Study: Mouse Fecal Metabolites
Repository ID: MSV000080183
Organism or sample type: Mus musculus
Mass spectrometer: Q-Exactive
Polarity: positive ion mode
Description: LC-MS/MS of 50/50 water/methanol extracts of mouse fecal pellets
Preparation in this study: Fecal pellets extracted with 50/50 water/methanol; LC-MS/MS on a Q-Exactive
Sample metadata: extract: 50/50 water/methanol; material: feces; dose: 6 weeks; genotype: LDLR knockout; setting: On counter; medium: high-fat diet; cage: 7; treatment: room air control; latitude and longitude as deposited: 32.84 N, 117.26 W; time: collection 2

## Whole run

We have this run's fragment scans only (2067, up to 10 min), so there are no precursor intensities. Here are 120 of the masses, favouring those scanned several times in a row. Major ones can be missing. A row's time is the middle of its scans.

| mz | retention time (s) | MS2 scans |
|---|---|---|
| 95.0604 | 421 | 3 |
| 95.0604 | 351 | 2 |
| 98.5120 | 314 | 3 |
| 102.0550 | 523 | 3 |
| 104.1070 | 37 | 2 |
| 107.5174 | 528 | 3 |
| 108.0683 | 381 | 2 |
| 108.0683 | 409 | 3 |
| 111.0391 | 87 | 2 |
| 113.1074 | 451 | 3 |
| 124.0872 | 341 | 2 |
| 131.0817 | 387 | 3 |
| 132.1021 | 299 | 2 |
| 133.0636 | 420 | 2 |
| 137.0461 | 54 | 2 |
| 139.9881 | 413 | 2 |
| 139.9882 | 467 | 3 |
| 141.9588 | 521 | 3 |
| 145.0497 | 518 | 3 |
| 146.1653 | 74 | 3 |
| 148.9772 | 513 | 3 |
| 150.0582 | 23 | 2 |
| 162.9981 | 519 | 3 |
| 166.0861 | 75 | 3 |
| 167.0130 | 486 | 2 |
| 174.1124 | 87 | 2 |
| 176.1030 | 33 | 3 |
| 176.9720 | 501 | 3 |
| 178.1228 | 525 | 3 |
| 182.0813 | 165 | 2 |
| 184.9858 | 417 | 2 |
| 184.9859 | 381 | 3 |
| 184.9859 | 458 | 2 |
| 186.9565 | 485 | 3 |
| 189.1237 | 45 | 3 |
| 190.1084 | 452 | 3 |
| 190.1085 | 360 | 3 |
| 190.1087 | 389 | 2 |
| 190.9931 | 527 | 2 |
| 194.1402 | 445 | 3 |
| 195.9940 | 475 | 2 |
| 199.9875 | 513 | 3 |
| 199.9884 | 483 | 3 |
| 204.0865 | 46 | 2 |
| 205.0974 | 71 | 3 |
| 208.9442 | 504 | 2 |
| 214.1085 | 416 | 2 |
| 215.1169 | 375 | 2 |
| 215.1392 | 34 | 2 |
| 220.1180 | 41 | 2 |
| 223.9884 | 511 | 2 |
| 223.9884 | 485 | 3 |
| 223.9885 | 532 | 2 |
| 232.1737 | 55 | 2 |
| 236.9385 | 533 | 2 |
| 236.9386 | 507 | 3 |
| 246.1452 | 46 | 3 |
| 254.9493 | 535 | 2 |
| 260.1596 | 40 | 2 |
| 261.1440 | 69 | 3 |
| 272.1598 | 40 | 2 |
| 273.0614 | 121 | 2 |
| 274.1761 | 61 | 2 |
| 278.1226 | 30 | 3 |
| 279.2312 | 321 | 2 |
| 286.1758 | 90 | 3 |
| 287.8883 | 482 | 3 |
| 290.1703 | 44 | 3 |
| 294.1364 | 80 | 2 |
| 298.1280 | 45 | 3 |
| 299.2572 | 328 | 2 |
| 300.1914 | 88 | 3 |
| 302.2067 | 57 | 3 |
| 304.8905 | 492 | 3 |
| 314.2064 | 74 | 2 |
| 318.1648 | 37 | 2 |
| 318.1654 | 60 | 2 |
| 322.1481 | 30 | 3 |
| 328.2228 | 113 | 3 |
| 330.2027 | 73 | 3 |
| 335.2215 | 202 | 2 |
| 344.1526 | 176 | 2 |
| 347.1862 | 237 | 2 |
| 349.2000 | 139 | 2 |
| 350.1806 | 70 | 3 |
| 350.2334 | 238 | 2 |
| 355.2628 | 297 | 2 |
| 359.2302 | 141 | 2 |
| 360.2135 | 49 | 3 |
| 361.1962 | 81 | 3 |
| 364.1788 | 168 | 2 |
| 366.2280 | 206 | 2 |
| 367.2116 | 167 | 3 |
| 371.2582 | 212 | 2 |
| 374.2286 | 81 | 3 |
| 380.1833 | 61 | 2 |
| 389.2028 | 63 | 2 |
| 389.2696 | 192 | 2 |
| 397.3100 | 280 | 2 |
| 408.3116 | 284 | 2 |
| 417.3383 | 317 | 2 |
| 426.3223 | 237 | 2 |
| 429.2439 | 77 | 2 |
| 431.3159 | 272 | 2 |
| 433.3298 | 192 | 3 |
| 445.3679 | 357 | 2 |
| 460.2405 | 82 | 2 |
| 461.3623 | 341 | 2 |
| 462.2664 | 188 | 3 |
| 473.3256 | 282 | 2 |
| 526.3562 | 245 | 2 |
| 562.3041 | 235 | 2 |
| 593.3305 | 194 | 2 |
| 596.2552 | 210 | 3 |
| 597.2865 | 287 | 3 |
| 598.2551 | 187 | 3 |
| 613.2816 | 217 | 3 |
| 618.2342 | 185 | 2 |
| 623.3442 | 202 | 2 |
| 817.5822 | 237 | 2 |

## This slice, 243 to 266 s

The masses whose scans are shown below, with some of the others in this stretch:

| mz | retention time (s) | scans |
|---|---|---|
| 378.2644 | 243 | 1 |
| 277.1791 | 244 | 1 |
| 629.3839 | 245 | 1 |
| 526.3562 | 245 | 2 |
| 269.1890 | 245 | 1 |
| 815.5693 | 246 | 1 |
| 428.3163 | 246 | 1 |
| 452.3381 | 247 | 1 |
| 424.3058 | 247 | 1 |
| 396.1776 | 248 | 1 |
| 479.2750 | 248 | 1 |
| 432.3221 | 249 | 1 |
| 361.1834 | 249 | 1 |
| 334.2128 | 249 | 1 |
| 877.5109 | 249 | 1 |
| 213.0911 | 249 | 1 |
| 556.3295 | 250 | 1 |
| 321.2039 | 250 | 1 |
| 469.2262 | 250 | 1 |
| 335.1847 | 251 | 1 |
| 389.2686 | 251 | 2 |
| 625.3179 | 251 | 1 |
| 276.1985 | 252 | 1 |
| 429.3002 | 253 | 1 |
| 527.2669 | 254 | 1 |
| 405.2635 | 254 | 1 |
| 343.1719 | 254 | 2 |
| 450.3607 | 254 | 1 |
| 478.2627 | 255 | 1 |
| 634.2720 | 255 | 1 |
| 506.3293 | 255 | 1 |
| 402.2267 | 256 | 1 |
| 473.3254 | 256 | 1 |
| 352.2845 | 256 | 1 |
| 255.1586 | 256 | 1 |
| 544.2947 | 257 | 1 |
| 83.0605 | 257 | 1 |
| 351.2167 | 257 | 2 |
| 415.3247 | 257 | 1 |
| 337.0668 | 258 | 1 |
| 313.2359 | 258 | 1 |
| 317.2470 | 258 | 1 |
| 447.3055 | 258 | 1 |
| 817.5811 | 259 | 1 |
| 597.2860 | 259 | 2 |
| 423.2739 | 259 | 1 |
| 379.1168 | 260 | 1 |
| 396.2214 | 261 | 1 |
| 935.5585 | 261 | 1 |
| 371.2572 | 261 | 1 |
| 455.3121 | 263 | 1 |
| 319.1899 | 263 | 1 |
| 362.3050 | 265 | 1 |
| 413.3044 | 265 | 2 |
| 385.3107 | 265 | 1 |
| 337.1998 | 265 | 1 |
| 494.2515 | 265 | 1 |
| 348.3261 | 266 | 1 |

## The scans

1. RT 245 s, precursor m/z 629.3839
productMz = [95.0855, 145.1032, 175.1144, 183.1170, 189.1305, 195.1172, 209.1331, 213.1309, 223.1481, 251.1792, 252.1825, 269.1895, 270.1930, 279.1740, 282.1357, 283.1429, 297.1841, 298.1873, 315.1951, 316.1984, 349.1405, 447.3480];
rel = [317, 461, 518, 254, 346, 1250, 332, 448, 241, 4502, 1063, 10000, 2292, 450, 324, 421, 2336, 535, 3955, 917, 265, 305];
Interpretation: Composition C40H53O6+; not identified further. (p = 0.95).
Peak assignments: 195.1172 C15H15+ | 251.1792 C19H23+ | 269.1895 C19H25O+ | 279.1740 C20H23O+ | 297.1841 C20H25O2+ | 315.1951 C20H27O3+

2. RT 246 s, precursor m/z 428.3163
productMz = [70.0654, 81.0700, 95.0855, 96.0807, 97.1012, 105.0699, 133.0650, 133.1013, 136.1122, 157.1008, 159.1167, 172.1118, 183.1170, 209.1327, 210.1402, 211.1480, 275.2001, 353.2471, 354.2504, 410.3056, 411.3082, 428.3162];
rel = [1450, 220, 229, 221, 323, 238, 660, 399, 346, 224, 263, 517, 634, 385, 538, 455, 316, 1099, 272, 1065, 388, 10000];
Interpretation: Precursor ion composition C27H42NO3+; no structure assigned.
Peak assignments: 70.0654 C4H8N+ | 81.0700 C6H9+ | 95.0855 C7H11+ | 96.0807 C6H10N+ | 97.1012 C7H13+ | 105.0699 C8H9+ | 133.0650 C9H9O+ | 133.1013 C10H13+ | 136.1122 C9H14N+ | 157.1008 C12H13+ | 159.1167 C12H15+ | 172.1118 C12H14N+ | 183.1170 C14H15+ | 209.1327 C16H17+ | 210.1402 C16H18+• | 211.1480 C16H19+ | 275.2001 C18H27O2+ (C9H15NO lost) | 353.2471 C24H33O2+ (C3H9NO lost) | 410.3056 C27H40NO2+ (H2O lost) | 428.3162 precursor

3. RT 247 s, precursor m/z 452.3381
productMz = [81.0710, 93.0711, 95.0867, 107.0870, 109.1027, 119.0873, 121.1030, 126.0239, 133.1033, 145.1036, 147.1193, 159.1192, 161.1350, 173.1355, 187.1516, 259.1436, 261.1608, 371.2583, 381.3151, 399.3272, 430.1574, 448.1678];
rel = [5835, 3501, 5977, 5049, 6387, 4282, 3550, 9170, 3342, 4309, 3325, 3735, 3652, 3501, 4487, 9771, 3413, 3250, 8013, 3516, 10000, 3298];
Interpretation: Composition C26H46NO5+; not identified further. This scan alone may not settle the call. Much of the strong signal is not assigned to this ion.

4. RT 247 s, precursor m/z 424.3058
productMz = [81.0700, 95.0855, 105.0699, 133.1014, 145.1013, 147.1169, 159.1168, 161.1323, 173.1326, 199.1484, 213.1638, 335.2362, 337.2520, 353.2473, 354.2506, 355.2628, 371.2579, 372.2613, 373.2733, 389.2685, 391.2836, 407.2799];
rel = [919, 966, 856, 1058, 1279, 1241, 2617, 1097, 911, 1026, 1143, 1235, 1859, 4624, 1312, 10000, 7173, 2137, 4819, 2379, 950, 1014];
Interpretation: Composition C24H42NO5+; not identified further. (p = 1.00). Likely class: Steroids and steroid derivatives.
Peak assignments: 81.0700 C6H9+ | 95.0855 C7H11+ | 105.0699 C8H9+ | 133.1014 C10H13+ | 145.1013 C11H13+ | 147.1169 C11H15+ | 159.1168 C12H15+ | 161.1323 C12H17+ | 173.1326 C13H17+ | 199.1484 C15H19+ | 213.1638 C16H21+ | 335.2362 C24H31O+ | 353.2473 C24H33O2+ | 371.2579 C24H35O3+ (2 H2O + NH3 lost) | 389.2685 C24H37O4+ (H2O + NH3 lost) | 407.2799 C24H39O5+ (NH3 lost)

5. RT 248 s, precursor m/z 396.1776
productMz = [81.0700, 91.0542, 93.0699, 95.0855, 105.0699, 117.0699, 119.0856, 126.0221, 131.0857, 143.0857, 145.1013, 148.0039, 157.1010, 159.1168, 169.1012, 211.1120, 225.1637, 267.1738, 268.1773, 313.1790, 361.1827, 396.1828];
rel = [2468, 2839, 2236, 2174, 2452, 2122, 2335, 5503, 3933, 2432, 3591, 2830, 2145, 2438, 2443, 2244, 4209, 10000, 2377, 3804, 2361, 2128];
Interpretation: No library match. Tentative formulas, best first: C16H31NO8P+ 0.43. By mass alone: 169.1012 C13H13+, 159.1168 C12H15+, 157.1010 C12H13+, 145.1013 C11H13+, 143.0857 C11H11+, 131.0857 C10H11+, 119.0856 C9H11+, 117.0699 C9H9+, 105.0699 C8H9+, 95.0855 C7H11+, 93.0699 C7H9+, 91.0542 C7H7+, 81.0700 C6H9+.

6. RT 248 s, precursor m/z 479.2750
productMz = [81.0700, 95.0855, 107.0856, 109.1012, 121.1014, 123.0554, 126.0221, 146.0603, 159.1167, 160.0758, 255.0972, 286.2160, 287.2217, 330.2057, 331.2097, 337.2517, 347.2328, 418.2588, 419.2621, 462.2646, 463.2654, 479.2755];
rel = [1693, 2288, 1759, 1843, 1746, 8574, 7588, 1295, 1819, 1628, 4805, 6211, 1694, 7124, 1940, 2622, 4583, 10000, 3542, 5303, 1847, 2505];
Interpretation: Best ion formula, uncertain: C25H39N2O7+. (p = 0.74).
Peak assignments: 81.0700 C6H9+ | 95.0855 C7H11+ | 107.0856 C8H11+ | 109.1012 C8H13+ | 121.1014 C9H13+ | 123.0554 C6H7N2O+ | 146.0603 C9H8NO+ | 159.1167 C12H15+ | 160.0758 C10H10NO+ | 255.0972 C11H15N2O5+ | 286.2160 C19H28NO+ (C6H11NO6 lost) | 330.2057 C20H28NO3+ (C5H11NO4 lost) | 337.2517 C24H33O+ (CH6N2O6 lost) | 347.2328 C20H31N2O3+ (C5H8O4 lost) | 418.2588 C24H36NO5+ (CH3NO2 lost) | 479.2755 precursor

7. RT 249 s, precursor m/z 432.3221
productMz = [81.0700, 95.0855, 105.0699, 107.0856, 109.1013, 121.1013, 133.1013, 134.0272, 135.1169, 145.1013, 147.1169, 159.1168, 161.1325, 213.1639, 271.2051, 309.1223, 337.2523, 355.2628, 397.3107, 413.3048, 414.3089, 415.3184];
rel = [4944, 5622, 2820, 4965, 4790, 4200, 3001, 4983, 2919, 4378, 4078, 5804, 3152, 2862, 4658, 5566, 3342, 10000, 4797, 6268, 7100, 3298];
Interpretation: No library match. No formula scored well. By mass alone: 161.1325 C12H17+, 159.1168 C12H15+, 147.1169 C11H15+, 145.1013 C11H13+, 135.1169 C10H15+, 133.1013 C10H13+, 121.1013 C9H13+, 109.1013 C8H13+, 107.0856 C8H11+, 105.0699 C8H9+, 95.0855 C7H11+, 81.0700 C6H9+.

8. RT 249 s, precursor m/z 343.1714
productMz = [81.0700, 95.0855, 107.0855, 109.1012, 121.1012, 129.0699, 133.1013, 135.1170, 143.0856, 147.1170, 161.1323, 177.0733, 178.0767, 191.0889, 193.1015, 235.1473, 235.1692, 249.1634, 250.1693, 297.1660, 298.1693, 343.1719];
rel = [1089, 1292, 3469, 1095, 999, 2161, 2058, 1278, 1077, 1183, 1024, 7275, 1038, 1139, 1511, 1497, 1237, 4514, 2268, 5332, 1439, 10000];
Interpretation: Best ion formula, uncertain: C21H27O2S+. (p = 0.58).
Peak assignments: 81.0700 C6H9+ | 95.0855 C7H11+ | 107.0855 C8H11+ | 109.1012 C8H13+ | 121.1012 C9H13+ | 129.0699 C10H9+ | 133.1013 C10H13+ | 135.1170 C10H15+ | 143.0856 C11H11+ | 147.1170 C11H15+ (C10H12O2S lost) | 161.1323 C12H17+ (C9H10O2S lost) | 177.0733 C11H13S+ (C10H14O2 lost) | 191.0889 C12H15S+ (C9H12O2 lost) | 193.1015 C15H13+ (C6H14O2S lost) | 235.1473 C18H19+ (C3H8O2S lost) | 235.1692 C15H23O2+ (C6H4S lost) | 249.1634 C19H21+ (C2H6O2S lost) | 297.1660 C20H25S+ (CH2O2 lost) | 343.1719 precursor

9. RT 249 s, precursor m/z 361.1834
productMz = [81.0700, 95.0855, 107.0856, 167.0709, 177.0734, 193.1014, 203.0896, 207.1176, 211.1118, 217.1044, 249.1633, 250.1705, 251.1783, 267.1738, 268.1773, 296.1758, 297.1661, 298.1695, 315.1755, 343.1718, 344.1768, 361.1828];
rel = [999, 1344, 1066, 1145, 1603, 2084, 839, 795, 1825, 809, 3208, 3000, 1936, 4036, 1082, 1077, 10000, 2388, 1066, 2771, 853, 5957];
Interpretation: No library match. Tentative formulas, best first: C21H29O3S+ 0.50. Under C21H29O3S+: assigned ions: 343.1718 C21H27O2S+, 297.1661 C20H25S+, 267.1738 C19H23O+, 251.1783 C19H23+, 249.1633 C19H21+, 217.1044 C14H17S+, 211.1118 C15H15O+, 207.1176 C16H15+, 203.0896 C13H15S+, 193.1014 C15H13+, 177.0734 C11H13S+, 167.0709 C9H11O3+, 107.0856 C8H11+, 95.0855 C7H11+, 81.0700 C6H9+. Mass differences fit H2O to 343.1718, CH2O2 + H2O to 297.1661.

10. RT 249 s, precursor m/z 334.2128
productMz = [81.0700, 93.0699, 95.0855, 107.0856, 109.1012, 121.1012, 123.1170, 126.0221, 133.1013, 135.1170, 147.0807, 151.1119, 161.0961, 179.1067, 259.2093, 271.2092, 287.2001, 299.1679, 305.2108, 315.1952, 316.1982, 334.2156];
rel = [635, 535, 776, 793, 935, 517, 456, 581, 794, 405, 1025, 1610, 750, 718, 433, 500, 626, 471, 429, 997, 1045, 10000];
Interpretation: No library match. No formula scored well. By mass alone: 135.1170 C10H15+, 133.1013 C10H13+, 123.1170 C9H15+, 121.1012 C9H13+, 109.1012 C8H13+, 107.0856 C8H11+, 95.0855 C7H11+, 93.0699 C7H9+, 81.0700 C6H9+.

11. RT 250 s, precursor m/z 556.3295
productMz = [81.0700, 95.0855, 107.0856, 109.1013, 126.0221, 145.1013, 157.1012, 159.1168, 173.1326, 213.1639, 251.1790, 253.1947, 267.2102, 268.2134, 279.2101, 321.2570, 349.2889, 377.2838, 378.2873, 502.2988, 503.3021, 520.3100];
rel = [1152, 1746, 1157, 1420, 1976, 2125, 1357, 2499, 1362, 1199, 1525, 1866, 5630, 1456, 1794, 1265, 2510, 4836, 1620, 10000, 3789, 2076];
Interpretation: Likely formula C29H49NO7S ([M+H]+, ion C29H50NO7S+). (p = 0.86). Likely class: Steroids and steroid derivatives.
Peak assignments: 81.0700 C6H9+ | 95.0855 C7H11+ | 107.0856 C8H11+ | 109.1013 C8H13+ | 126.0221 C2H8NO3S+ | 145.1013 C11H13+ | 157.1012 C12H13+ | 159.1168 C12H15+ | 173.1326 C13H17+ | 213.1639 C16H21+ | 251.1790 C19H23+ | 253.1947 C19H25+ | 267.2102 C20H27+ | 279.2101 C21H27+ | 349.2889 C26H37+ | 377.2838 C27H37O+ | 502.2988 C29H44NO4S+ (3 H2O lost) | 520.3100 C29H46NO5S+ (2 H2O lost)

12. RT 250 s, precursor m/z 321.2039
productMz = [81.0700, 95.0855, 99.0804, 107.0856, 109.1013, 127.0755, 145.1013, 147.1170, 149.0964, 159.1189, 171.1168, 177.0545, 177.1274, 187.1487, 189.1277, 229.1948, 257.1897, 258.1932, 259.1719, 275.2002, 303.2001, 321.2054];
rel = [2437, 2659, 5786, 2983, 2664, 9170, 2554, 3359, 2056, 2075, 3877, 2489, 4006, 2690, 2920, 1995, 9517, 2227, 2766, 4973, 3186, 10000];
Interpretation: Likely formula C19H28O4 ([M+H]+, ion C19H29O4+). (p = 0.72).
Peak assignments: 81.0700 C6H9+ | 95.0855 C7H11+ | 99.0804 C6H11O+ | 107.0856 C8H11+ | 109.1013 C8H13+ | 127.0755 C7H11O2+ (C12H18O2 lost) | 145.1013 C11H13+ (C8H16O4 lost) | 147.1170 C11H15+ (C8H14O4 lost) | 149.0964 C10H13O+ (C9H16O3 lost) | 171.1168 C13H15+ (C6H14O4 lost) | 177.0545 C10H9O3+ (C9H20O lost) | 177.1274 C12H17O+ (C7H12O3 lost) | 187.1487 C14H19+ (C5H10O4 lost) | 189.1277 C13H17O+ (C6H12O3 lost) | 229.1948 C17H25+ (C2H4O4 lost) | 257.1897 C18H25O+ (CH2O2 + H2O lost) | 275.2002 C18H27O2+ (CH2O2 lost) | 321.2054 precursor

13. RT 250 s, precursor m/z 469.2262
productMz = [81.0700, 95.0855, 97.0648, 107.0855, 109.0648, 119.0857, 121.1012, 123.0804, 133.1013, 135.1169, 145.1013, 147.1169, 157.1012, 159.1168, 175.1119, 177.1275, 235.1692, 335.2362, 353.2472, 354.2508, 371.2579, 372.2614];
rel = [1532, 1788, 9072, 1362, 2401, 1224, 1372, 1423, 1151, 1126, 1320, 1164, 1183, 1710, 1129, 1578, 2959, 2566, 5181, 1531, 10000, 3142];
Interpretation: Likely formula C24H36O7S ([M+H]+, ion C24H37O7S+). (p = 0.89). Likely class: Steroids and steroid derivatives.
Peak assignments: 81.0700 C6H9+ | 95.0855 C7H11+ | 97.0648 C6H9O+ | 107.0855 C8H11+ | 109.0648 C7H9O+ | 119.0857 C9H11+ | 121.1012 C9H13+ | 123.0804 C8H11O+ | 133.1013 C10H13+ | 135.1169 C10H15+ | 145.1013 C11H13+ | 147.1169 C11H15+ | 157.1012 C12H13+ | 159.1168 C12H15+ | 175.1119 C12H15O+ | 177.1275 C12H17O+ | 235.1692 C15H23O2+ | 371.2579 C24H35O3+ (H2O4S lost)

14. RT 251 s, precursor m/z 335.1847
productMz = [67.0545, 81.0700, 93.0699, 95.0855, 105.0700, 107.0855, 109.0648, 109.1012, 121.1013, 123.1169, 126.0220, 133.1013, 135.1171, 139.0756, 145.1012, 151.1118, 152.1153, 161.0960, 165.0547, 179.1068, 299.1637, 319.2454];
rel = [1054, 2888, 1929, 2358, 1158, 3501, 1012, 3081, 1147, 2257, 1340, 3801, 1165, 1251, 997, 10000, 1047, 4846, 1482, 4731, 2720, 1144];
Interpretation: Composition C19H27O5+; not identified further. (p = 0.99).
Peak assignments: 67.0545 C5H7+ | 81.0700 C6H9+ | 93.0699 C7H9+ | 95.0855 C7H11+ | 105.0700 C8H9+ | 107.0855 C8H11+ | 109.0648 C7H9O+ | 109.1012 C8H13+ | 121.1013 C9H13+ | 123.1169 C9H15+ | 133.1013 C10H13+ | 135.1171 C10H15+ | 139.0756 C8H11O2+ (C11H16O3 lost) | 145.1012 C11H13+ (C8H14O5 lost) | 151.1118 C10H15O+ (C9H12O4 lost) | 161.0960 C11H13O+ (C8H14O4 lost) | 165.0547 C9H9O3+ (C10H18O2 lost) | 179.1068 C11H15O2+ (C8H12O3 lost) | 299.1637 C19H23O3+ (2 H2O lost)

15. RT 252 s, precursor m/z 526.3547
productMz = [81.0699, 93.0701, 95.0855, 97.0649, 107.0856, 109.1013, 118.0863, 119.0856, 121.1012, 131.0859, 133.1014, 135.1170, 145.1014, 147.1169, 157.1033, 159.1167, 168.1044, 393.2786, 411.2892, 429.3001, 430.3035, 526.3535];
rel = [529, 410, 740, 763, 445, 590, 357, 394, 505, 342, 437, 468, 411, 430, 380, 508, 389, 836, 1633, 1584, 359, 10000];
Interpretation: Best ion formula, uncertain: C32H48NO5+. This ion alone may not settle the call. (p = 0.57).
Peak assignments: 81.0699 C6H9+ | 93.0701 C7H9+ | 95.0855 C7H11+ | 97.0649 C6H9O+ | 107.0856 C8H11+ | 109.1013 C8H13+ | 118.0863 C5H12NO2+ | 119.0856 C9H11+ | 121.1012 C9H13+ | 131.0859 C10H11+ | 133.1014 C10H13+ | 135.1170 C10H15+ | 145.1014 C11H13+ | 147.1169 C11H15+ | 159.1167 C12H15+ | 393.2786 C27H37O2+ (C5H11NO3 lost) | 411.2892 C27H39O3+ (C5H9NO2 lost) | 429.3001 C27H41O4+ (C5H7NO lost) | 526.3535 precursor

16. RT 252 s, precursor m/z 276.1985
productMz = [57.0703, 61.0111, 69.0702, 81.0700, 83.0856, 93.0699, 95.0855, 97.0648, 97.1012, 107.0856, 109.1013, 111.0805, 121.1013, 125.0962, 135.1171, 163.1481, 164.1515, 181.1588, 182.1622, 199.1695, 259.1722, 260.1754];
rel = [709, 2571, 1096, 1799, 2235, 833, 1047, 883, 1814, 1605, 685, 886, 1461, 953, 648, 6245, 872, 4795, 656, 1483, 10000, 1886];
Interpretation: Best ion formula, uncertain: C14H30NO2S+. This scan alone may not settle the call. (p = 0.72).
Peak assignments: 57.0703 C4H9+ | 61.0111 C2H5S+ | 69.0702 C5H9+ | 81.0700 C6H9+ | 83.0856 C6H11+ (C8H19NO2S lost) | 93.0699 C7H9+ | 95.0855 C7H11+ | 97.0648 C6H9O+ | 97.1012 C7H13+ (C7H17NO2S lost) | 107.0856 C8H11+ | 109.1013 C8H13+ | 111.0805 C7H11O+ | 121.1013 C9H13+ | 125.0962 C8H13O+ | 135.1171 C10H15+ | 163.1481 C12H19+ | 181.1588 C12H21O+ | 199.1695 C12H23O2+ (C2H7NS lost) | 259.1722 C14H27O2S+ (NH3 lost)

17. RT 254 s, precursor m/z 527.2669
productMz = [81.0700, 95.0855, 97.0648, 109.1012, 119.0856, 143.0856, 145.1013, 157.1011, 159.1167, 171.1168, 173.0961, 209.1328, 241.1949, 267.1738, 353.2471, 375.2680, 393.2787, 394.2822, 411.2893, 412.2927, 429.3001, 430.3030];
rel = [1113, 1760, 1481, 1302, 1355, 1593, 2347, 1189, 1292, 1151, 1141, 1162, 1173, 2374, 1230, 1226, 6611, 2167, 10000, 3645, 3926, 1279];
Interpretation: Likely formula C27H42O8S ([M+H]+, ion C27H43O8S+). (p = 0.76). Likely class: Steroids and steroid derivatives.
Peak assignments: 81.0700 C6H9+ | 95.0855 C7H11+ | 97.0648 C6H9O+ | 109.1012 C8H13+ | 119.0856 C9H11+ | 143.0856 C11H11+ | 145.1013 C11H13+ | 157.1011 C12H13+ | 159.1167 C12H15+ | 171.1168 C13H15+ | 173.0961 C12H13O+ | 209.1328 C16H17+ | 241.1949 C18H25+ | 267.1738 C19H23O+ | 353.2471 C24H33O2+ | 429.3001 C27H41O4+ (H2O4S lost)

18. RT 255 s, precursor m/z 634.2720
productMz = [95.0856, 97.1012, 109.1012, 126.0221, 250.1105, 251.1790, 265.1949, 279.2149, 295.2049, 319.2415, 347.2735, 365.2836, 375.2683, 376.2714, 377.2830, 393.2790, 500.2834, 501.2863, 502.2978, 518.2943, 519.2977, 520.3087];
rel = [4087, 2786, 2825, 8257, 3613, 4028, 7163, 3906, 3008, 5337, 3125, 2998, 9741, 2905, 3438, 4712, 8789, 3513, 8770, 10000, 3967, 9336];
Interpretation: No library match. No formula scored well. By mass alone: 109.1012 C8H13+, 97.1012 C7H13+, 95.0856 C7H11+.

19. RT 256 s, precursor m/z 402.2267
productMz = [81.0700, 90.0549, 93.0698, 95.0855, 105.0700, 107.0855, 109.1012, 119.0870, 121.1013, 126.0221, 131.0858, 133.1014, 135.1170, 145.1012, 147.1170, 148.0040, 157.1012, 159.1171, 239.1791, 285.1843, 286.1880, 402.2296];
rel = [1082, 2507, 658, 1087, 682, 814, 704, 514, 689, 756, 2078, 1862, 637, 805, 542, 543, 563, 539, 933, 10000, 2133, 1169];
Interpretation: Best ion formula, uncertain: C23H32NO5+. (p = 0.72).
Peak assignments: 81.0700 C6H9+ | 90.0549 C3H8NO2+ | 93.0698 C7H9+ | 95.0855 C7H11+ | 105.0700 C8H9+ | 107.0855 C8H11+ | 109.1012 C8H13+ | 121.1013 C9H13+ | 131.0858 C10H11+ | 133.1014 C10H13+ | 135.1170 C10H15+ | 145.1012 C11H13+ | 147.1170 C11H15+ | 157.1012 C12H13+ | 159.1171 C12H15+ | 239.1791 C18H23+ (C5H9NO5 lost) | 285.1843 C19H25O2+ (C4H7NO3 lost) | 402.2296 precursor
Candidates for C23H31NO5 [M+H]+, with the chance of each: CC(NC(=O)C(C)c1ccc2c(c1)CCC1C(C)(C(=O)O)CCCC21C)C(=O)O (in silico), p=0.12 | something else, p=0.88

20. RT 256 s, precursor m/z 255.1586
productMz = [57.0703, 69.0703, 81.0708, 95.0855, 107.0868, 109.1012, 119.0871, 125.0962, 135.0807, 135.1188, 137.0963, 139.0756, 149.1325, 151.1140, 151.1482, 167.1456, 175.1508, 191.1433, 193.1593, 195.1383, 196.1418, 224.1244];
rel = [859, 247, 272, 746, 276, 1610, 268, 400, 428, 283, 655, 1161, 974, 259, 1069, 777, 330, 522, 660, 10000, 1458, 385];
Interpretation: Likely formula C14H22O4 ([M+H]+, ion C14H23O4+). (p = 0.90).
Peak assignments: 57.0703 C4H9+ (C10H14O4 lost) | 95.0855 C7H11+ (C7H12O4 lost) | 109.1012 C8H13+ (C6H10O4 lost) | 125.0962 C8H13O+ (C6H10O3 lost) | 135.0807 C9H11O+ (C5H12O3 lost) | 137.0963 C9H13O+ (C5H10O3 lost) | 139.0756 C8H11O2+ (C6H12O2 lost) | 149.1325 C11H17+ (C3H6O4 lost) | 151.1482 C11H19+ (C3H4O4 lost) | 191.1433 C13H19O+ (CH2O2 + H2O lost) | 193.1593 C13H21O+ (CH2O3 lost) | 195.1383 C12H19O2+ (C2H4O2 lost)

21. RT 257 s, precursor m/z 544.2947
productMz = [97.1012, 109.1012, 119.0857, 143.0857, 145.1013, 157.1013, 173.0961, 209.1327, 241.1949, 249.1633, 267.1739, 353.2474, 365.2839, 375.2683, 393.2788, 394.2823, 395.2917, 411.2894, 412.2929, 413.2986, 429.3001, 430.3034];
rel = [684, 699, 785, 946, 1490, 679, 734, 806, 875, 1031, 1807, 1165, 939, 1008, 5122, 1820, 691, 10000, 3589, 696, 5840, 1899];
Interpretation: Elutes with scan 17, and the two masses fit one molecule, C27H42O8S, as [M+H]+ there and [M+NH4]+ here. The ion is then C27H46NO8S+.

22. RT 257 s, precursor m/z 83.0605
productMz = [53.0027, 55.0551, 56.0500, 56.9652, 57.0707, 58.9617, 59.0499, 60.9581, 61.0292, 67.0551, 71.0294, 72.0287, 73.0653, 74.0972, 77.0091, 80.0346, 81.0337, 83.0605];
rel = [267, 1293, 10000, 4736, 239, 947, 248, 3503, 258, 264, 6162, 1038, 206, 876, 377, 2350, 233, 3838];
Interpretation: Composition C4H7N2+; not identified further. This scan alone may not settle the call. Much of the strong signal is not assigned to this ion.

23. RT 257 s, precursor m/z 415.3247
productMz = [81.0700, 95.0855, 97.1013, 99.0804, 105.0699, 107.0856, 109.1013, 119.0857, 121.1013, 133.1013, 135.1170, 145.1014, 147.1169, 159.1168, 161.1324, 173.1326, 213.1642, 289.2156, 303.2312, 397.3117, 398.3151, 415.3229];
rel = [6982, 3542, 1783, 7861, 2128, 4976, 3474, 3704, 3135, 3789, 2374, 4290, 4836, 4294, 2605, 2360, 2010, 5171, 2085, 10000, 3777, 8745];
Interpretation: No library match. Tentative formulas, best first: C24H47O3S+ 0.24. By mass alone: 173.1326 C13H17+, 161.1324 C12H17+, 159.1168 C12H15+, 147.1169 C11H15+, 145.1014 C11H13+, 135.1170 C10H15+, 133.1013 C10H13+, 121.1013 C9H13+, 119.0857 C9H11+, 109.1013 C8H13+, 107.0856 C8H11+, 105.0699 C8H9+, 97.1013 C7H13+, 95.0855 C7H11+, 81.0700 C6H9+.

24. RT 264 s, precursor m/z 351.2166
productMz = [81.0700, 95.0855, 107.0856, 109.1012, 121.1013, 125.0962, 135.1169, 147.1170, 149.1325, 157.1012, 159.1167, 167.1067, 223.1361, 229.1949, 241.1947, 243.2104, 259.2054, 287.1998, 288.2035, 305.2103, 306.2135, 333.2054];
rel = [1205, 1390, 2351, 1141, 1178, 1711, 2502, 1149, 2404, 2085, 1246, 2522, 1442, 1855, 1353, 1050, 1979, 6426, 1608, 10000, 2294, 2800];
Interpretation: Likely formula C20H30O5 ([M+H]+, ion C20H31O5+). (p = 0.95).
Peak assignments: 81.0700 C6H9+ | 95.0855 C7H11+ | 107.0856 C8H11+ | 109.1012 C8H13+ | 121.1013 C9H13+ | 125.0962 C8H13O+ | 135.1169 C10H15+ | 147.1170 C11H15+ | 149.1325 C11H17+ | 157.1012 C12H13+ (C8H18O5 lost) | 159.1167 C12H15+ (C8H16O5 lost) | 167.1067 C10H15O2+ (C10H16O3 lost) | 229.1949 C17H25+ (C3H6O5 lost) | 241.1947 C18H25+ (C2H6O5 lost) | 243.2104 C18H27+ (C2H4O5 lost) | 259.2054 C18H27O+ (C2H4O4 lost) | 287.1998 C19H27O2+ (CH2O2 + H2O lost) | 305.2103 C19H29O3+ (CH2O2 lost) | 333.2054 C20H29O4+ (H2O lost)

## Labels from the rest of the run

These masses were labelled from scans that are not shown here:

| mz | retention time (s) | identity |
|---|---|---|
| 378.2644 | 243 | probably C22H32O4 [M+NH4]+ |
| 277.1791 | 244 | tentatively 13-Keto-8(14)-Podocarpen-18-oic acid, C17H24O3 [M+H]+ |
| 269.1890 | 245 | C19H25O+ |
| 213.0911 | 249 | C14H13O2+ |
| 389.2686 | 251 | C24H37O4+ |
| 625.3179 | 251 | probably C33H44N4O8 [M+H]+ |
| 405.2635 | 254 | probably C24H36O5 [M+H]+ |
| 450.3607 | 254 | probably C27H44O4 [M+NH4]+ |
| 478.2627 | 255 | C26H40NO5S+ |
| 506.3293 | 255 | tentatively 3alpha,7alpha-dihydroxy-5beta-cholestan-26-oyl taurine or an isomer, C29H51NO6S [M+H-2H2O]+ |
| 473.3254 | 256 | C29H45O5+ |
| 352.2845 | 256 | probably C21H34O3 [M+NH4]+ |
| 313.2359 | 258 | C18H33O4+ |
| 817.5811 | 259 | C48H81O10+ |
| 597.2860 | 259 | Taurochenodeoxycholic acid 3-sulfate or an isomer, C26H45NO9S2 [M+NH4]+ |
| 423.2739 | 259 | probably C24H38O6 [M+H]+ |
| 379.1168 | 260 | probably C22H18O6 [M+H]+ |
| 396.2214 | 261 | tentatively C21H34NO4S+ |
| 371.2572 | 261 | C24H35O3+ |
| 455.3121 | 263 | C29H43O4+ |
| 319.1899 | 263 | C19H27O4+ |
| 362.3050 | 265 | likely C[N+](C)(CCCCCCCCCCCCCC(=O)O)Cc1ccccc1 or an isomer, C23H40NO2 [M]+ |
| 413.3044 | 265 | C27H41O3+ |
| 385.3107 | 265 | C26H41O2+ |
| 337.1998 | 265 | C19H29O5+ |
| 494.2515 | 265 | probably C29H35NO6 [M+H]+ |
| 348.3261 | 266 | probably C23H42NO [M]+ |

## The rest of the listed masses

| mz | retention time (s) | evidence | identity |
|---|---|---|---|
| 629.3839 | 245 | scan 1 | C40H53O6+ |
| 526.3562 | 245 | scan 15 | tentatively C32H48NO5+ |
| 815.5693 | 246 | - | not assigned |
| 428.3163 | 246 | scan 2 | C27H42NO3+ |
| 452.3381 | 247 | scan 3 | probably C26H46NO5+ (the spectrum may be mixed) |
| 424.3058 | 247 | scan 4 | C24H42NO5+ |
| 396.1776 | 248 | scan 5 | not assigned |
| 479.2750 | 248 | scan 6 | tentatively C25H39N2O7+ |
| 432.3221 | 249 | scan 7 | not assigned |
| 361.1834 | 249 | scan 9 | not assigned |
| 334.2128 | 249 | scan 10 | not assigned |
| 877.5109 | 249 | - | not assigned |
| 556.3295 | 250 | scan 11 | probably C29H49NO7S [M+H]+ |
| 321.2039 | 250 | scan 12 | probably C19H28O4 [M+H]+ |
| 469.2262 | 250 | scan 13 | probably C24H36O7S [M+H]+ |
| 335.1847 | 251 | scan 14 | C19H27O5+ |
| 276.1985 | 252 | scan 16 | tentatively C14H30NO2S+ |
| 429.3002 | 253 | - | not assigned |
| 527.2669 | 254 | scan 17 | probably C27H42O8S [M+H]+ |
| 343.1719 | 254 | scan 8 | tentatively C21H27O2S+ |
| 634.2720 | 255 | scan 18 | not assigned |
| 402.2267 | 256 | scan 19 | tentatively C23H32NO5+ |
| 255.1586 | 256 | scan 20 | probably C14H22O4 [M+H]+ |
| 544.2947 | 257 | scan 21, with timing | probably [M+NH4]+ of the molecule that gives 527.2669 (C27H42O8S) |
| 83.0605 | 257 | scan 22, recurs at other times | probably C4H7N2+ (the spectrum may be mixed) (perhaps background, or a peak's tail) |
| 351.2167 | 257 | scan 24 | probably C20H30O5 [M+H]+ |
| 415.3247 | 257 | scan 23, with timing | probably [M+H-H2O]+ of the molecule that gives 450.3607 (C27H44O4) |
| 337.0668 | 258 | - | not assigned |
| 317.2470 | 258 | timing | probably [M+H-H2O]+ of the molecule that gives 352.2845 (C21H34O3) |
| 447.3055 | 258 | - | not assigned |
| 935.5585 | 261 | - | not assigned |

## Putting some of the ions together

- At 254 s, 2 masses probably come from one molecule, C27H42O8S: 527.2669 [M+H]+ and 544.2947 [M+NH4]+.
- At 254 s, 2 masses probably come from one molecule, C27H44O4: 450.3607 [M+NH4]+ and 415.3247 [M+H-H2O]+.
- At 256 s, 2 masses probably come from one molecule, C21H34O3: 352.2845 [M+NH4]+ and 317.2470 [M+H-H2O]+.